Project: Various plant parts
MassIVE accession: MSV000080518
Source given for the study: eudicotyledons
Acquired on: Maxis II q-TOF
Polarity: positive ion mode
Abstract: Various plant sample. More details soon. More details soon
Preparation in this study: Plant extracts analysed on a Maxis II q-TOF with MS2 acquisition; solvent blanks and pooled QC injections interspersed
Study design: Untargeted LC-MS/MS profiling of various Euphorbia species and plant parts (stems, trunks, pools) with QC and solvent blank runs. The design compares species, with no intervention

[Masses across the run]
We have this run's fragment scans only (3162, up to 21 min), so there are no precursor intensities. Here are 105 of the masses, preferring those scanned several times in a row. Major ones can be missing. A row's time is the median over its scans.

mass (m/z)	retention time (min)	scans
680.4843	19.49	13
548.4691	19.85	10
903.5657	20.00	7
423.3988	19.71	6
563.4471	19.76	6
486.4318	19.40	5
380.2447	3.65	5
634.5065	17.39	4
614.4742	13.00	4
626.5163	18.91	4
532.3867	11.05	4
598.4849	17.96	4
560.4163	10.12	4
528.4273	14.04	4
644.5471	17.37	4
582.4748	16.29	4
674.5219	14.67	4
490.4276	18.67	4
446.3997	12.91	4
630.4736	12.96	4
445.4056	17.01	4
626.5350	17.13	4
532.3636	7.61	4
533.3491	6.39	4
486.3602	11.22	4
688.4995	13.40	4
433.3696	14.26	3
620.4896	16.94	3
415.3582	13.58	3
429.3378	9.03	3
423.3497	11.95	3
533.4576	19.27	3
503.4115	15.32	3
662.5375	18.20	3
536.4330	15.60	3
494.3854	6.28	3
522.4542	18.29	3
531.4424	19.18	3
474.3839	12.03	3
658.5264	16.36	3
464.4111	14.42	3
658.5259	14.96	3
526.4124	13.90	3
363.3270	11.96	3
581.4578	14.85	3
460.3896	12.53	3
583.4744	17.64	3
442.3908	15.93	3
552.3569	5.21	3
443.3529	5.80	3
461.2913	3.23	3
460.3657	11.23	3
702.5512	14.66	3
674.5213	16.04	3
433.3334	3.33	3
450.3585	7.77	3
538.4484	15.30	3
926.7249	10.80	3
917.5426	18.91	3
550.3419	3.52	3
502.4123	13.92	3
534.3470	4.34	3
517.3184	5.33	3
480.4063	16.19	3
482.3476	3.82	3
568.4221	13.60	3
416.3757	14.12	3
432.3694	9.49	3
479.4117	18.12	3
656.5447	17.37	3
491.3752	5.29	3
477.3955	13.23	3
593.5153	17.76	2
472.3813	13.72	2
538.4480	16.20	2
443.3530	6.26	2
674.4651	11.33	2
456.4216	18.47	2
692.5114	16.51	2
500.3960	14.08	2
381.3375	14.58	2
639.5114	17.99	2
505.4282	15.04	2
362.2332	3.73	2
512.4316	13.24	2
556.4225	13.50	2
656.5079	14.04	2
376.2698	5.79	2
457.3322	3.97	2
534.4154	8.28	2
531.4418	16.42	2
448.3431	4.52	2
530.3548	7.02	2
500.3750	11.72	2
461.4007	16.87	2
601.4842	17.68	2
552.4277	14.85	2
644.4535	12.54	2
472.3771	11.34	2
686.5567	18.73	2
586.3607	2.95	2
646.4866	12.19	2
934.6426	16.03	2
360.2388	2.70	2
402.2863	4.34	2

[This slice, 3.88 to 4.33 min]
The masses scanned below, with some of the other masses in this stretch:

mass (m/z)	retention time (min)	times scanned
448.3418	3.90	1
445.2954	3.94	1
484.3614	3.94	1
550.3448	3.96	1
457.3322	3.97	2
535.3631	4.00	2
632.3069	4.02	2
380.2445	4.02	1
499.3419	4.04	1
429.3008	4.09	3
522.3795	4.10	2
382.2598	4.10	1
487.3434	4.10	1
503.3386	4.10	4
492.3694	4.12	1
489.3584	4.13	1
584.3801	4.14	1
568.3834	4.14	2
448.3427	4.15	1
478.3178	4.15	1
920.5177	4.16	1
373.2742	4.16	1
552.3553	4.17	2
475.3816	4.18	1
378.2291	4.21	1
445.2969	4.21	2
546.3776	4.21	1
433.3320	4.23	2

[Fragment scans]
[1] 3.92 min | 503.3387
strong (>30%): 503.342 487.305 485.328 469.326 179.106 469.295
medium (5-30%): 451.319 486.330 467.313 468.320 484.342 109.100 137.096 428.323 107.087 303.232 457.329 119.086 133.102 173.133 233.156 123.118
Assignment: Best ion formula, uncertain: C30H47O6+. This scan alone may not settle the call. Confidence 0.89.
Peak assignments:
503.342 C30H47O6+ (precursor)
487.305 C29H43O6+ loss of CH4
485.328 C30H45O5+ loss of H2O
469.295 C29H41O5+
303.232 C20H31O2+
173.133 C13H17+
137.096 C9H13O+
119.086 C9H11+
107.087 C8H11+

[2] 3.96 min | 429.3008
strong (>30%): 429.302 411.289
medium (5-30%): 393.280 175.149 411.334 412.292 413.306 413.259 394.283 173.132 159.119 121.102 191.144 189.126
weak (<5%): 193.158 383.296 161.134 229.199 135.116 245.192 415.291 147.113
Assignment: The ion is C27H41O4+. Confidence 0.96.
Peak assignments:
429.302 C27H41O4+ (precursor)
411.289 C27H39O3+ loss of H2O
393.280 C27H37O2+ loss of 2 H2O
383.296 C26H39O2+ loss of CH2O2
245.192 C17H25O+
193.158 C13H21O+
191.144 C13H19O+
173.132 C13H17+

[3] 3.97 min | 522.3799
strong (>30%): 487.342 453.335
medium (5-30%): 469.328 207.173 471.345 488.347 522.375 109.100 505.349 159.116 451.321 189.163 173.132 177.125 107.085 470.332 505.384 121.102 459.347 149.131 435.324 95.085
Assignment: The ion is C30H52NO6+. This scan alone may not settle the call.

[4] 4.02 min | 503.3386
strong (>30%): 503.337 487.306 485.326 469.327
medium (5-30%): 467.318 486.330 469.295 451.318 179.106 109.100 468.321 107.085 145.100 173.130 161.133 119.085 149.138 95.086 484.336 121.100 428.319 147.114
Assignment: The ion is C30H47O6+. This scan alone may not settle the call.

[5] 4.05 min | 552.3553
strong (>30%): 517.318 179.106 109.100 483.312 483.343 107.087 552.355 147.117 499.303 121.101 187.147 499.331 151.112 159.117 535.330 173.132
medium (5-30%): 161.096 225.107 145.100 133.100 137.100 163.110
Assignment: Best ion formula, uncertain: C30H50NO8+.

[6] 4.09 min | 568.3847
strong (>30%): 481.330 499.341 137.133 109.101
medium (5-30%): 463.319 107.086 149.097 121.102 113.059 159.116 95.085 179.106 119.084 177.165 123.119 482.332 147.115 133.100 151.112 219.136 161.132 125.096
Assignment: Fragments with one fitting formula: 137.133 C10H17+, 107.086 C8H11+. No confident formula. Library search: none.

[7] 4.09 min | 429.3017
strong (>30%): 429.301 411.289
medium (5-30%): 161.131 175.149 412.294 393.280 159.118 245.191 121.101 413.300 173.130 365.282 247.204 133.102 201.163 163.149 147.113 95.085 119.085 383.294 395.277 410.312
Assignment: Best ion formula, uncertain: C27H41O4+. This scan alone may not settle the call. Confidence 0.81.
Peak assignments:
429.301 C27H41O4+ (precursor)
411.289 C27H39O3+ loss of H2O
393.280 C27H37O2+ loss of 2 H2O
383.294 C26H39O2+ loss of CH2O2
245.191 C17H25O+
201.163 C15H21+

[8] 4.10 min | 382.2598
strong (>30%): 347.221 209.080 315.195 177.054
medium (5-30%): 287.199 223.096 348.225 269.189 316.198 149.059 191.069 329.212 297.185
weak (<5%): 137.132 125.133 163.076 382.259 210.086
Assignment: Likely formula C21H32O5 ([M+NH4]+, ion C21H36NO5+). Confidence 0.99.
Peak assignments:
382.259 C21H36NO5+ (precursor)
347.221 C21H31O4+ loss of H2O + NH3
329.212 C21H29O3+ loss of 2 H2O + NH3
315.195 C20H27O3+
297.185 C20H25O2+
223.096 C12H15O4+
209.080 C11H13O4+
163.076 C10H11O2+
149.059 C9H9O2+
125.133 C9H17+

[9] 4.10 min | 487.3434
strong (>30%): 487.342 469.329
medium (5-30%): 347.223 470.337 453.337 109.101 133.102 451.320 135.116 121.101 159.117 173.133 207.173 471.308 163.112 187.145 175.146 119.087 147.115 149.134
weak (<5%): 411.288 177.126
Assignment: The ion is C30H47O5+.

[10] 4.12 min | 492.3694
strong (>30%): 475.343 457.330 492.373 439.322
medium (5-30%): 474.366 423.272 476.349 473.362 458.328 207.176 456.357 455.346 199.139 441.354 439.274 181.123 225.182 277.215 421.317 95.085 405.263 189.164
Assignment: Best ion formula, uncertain: C29H50NO5+. Confidence 0.88.
Peak assignments:
492.373 C29H50NO5+ (precursor)
475.343 C29H47O5+ loss of NH3
458.328 C28H44NO4+
457.330 C29H45O4+ loss of H2O + NH3
439.322 C29H43O3+ loss of 2 H2O + NH3
405.263 C24H37O5+ loss of C5H13N
207.176 C14H23O+
189.164 C14H21+
181.123 C11H17O2+
95.085 C7H11+

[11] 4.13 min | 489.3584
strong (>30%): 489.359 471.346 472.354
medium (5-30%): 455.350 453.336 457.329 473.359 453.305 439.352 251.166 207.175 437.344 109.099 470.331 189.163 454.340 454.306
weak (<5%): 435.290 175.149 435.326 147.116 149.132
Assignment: The ion is C30H49O5+. Confidence 0.97.
Peak assignments:
489.359 C30H49O5+ (precursor)
472.354 C30H48O4+•
471.346 C30H47O4+ loss of H2O
453.336 C30H45O3+ loss of 2 H2O
435.326 C30H43O2+ loss of 3 H2O
251.166 C15H23O3+
207.175 C14H23O+
189.163 C14H21+

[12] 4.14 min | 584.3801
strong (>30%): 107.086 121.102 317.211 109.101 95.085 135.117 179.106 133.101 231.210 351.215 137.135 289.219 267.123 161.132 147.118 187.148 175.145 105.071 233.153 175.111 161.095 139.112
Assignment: Fragments with one fitting formula: 107.086 C8H11+, 105.071 C8H9+, 95.085 C7H11+. No confident formula. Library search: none. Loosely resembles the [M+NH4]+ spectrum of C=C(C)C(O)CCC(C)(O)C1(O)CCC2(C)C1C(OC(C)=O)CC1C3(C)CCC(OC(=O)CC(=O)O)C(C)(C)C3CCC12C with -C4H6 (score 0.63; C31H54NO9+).

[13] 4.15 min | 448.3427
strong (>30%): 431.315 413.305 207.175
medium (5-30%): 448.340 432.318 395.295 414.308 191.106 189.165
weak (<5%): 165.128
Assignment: The ion is C27H46NO4+. Confidence 0.99.
Peak assignments:
448.340 C27H46NO4+ (precursor)
431.315 C27H43O4+ loss of NH3
413.305 C27H41O3+ loss of H2O + NH3
395.295 C27H39O2+ loss of 2 H2O + NH3
207.175 C14H23O+
191.106 C12H15O2+
189.165 C14H21+
165.128 C11H17O+

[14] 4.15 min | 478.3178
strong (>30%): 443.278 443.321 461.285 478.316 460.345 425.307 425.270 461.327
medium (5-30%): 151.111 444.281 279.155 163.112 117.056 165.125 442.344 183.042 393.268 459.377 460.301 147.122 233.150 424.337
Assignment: Best ion formula, uncertain: C27H44NO6+.

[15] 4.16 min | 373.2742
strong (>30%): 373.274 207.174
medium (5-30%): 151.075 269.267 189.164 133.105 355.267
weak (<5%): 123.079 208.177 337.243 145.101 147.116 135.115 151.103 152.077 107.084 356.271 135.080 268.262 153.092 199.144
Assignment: The ion is C24H37O3+. Confidence 0.95.
Peak assignments:
373.274 C24H37O3+ (precursor)
207.174 C14H23O+
189.164 C14H21+
153.092 C9H13O2+
145.101 C11H13+
135.080 C9H11O+

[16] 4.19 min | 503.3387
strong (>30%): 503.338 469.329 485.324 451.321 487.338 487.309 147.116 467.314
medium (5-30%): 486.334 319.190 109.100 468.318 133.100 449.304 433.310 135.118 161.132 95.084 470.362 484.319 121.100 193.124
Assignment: The ion is C30H47O6+. This scan alone may not settle the call.

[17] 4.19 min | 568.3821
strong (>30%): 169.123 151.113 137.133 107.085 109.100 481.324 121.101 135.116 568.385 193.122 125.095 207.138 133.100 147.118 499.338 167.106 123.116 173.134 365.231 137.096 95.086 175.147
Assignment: Fragments with one fitting formula: 173.134 C13H17+, 137.133 C10H17+, 95.086 C7H11+. No confident formula. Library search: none.

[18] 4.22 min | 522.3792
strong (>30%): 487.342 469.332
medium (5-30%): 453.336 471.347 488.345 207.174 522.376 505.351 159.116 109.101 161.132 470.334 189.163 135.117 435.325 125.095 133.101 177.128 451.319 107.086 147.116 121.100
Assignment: Likely formula C30H48O6 ([M+NH4]+, ion C30H52NO6+). Confidence 0.91.
Peak assignments:
522.376 C30H52NO6+ (precursor)
505.351 C30H49O6+ loss of NH3
487.342 C30H47O5+ loss of H2O + NH3
469.332 C30H45O4+ loss of 2 H2O + NH3
207.174 C14H23O+
189.163 C14H21+
177.128 C12H17O+
109.101 C8H13+
107.086 C8H11+

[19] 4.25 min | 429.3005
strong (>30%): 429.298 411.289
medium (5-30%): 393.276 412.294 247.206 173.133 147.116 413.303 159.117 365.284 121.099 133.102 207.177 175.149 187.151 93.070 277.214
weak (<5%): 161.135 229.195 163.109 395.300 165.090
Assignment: Best ion formula, uncertain: C27H41O4+. Confidence 0.83.
Peak assignments:
429.298 C27H41O4+ (precursor)
411.289 C27H39O3+ loss of H2O
365.284 C26H37O+ loss of CH2O2 + H2O
247.206 C17H27O+
229.195 C17H25+
173.133 C13H17+
93.070 C7H9+

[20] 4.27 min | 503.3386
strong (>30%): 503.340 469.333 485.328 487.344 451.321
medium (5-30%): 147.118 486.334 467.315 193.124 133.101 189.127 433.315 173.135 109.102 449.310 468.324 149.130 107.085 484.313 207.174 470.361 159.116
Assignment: The ion is C30H47O6+.

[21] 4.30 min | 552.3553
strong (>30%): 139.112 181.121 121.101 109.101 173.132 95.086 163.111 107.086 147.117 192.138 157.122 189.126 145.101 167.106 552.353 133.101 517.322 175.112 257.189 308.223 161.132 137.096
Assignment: Best ion formula, uncertain: C30H50NO8+. Confidence 0.84.
Peak assignments:
552.353 C30H50NO8+ (precursor)
517.322 C30H45O7+ loss of H2O + NH3
308.223 C18H30NO3+
257.189 C18H25O+
192.138 C12H18NO+
175.112 C12H15O+
173.132 C13H17+
145.101 C11H13+
139.112 C9H15O+
137.096 C9H13O+
109.101 C8H13+
107.086 C8H11+
95.086 C7H11+

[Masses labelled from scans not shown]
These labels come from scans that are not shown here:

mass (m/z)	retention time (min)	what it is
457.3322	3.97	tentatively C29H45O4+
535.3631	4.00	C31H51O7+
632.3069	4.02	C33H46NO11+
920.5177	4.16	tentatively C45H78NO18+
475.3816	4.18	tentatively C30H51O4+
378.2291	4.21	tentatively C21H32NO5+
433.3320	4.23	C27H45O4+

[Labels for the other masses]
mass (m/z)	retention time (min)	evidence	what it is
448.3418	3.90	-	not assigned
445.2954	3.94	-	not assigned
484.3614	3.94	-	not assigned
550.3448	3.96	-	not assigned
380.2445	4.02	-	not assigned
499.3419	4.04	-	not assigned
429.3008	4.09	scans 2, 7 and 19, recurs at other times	C27H41O4+ (perhaps background, or a peak's tail)
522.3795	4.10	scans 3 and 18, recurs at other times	probably C30H48O6 [M+NH4]+ (perhaps background, or a peak's tail)
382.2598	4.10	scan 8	probably C21H32O5 [M+NH4]+
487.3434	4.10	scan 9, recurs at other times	probably C30H47O5+ (perhaps background, or a peak's tail)
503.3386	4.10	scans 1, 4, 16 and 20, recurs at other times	tentatively C30H47O6+ (perhaps background, or a peak's tail)
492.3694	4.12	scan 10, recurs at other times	tentatively C29H50NO5+ (perhaps background, or a peak's tail)
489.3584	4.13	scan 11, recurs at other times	C30H49O5+ (perhaps background, or a peak's tail)
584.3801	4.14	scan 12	not assigned
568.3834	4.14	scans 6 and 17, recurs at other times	not assigned (perhaps background, or a peak's tail)
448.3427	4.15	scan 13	C27H46NO4+
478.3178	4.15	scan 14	tentatively C27H44NO6+
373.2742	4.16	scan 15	C24H37O3+
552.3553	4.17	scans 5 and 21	tentatively C30H50NO8+
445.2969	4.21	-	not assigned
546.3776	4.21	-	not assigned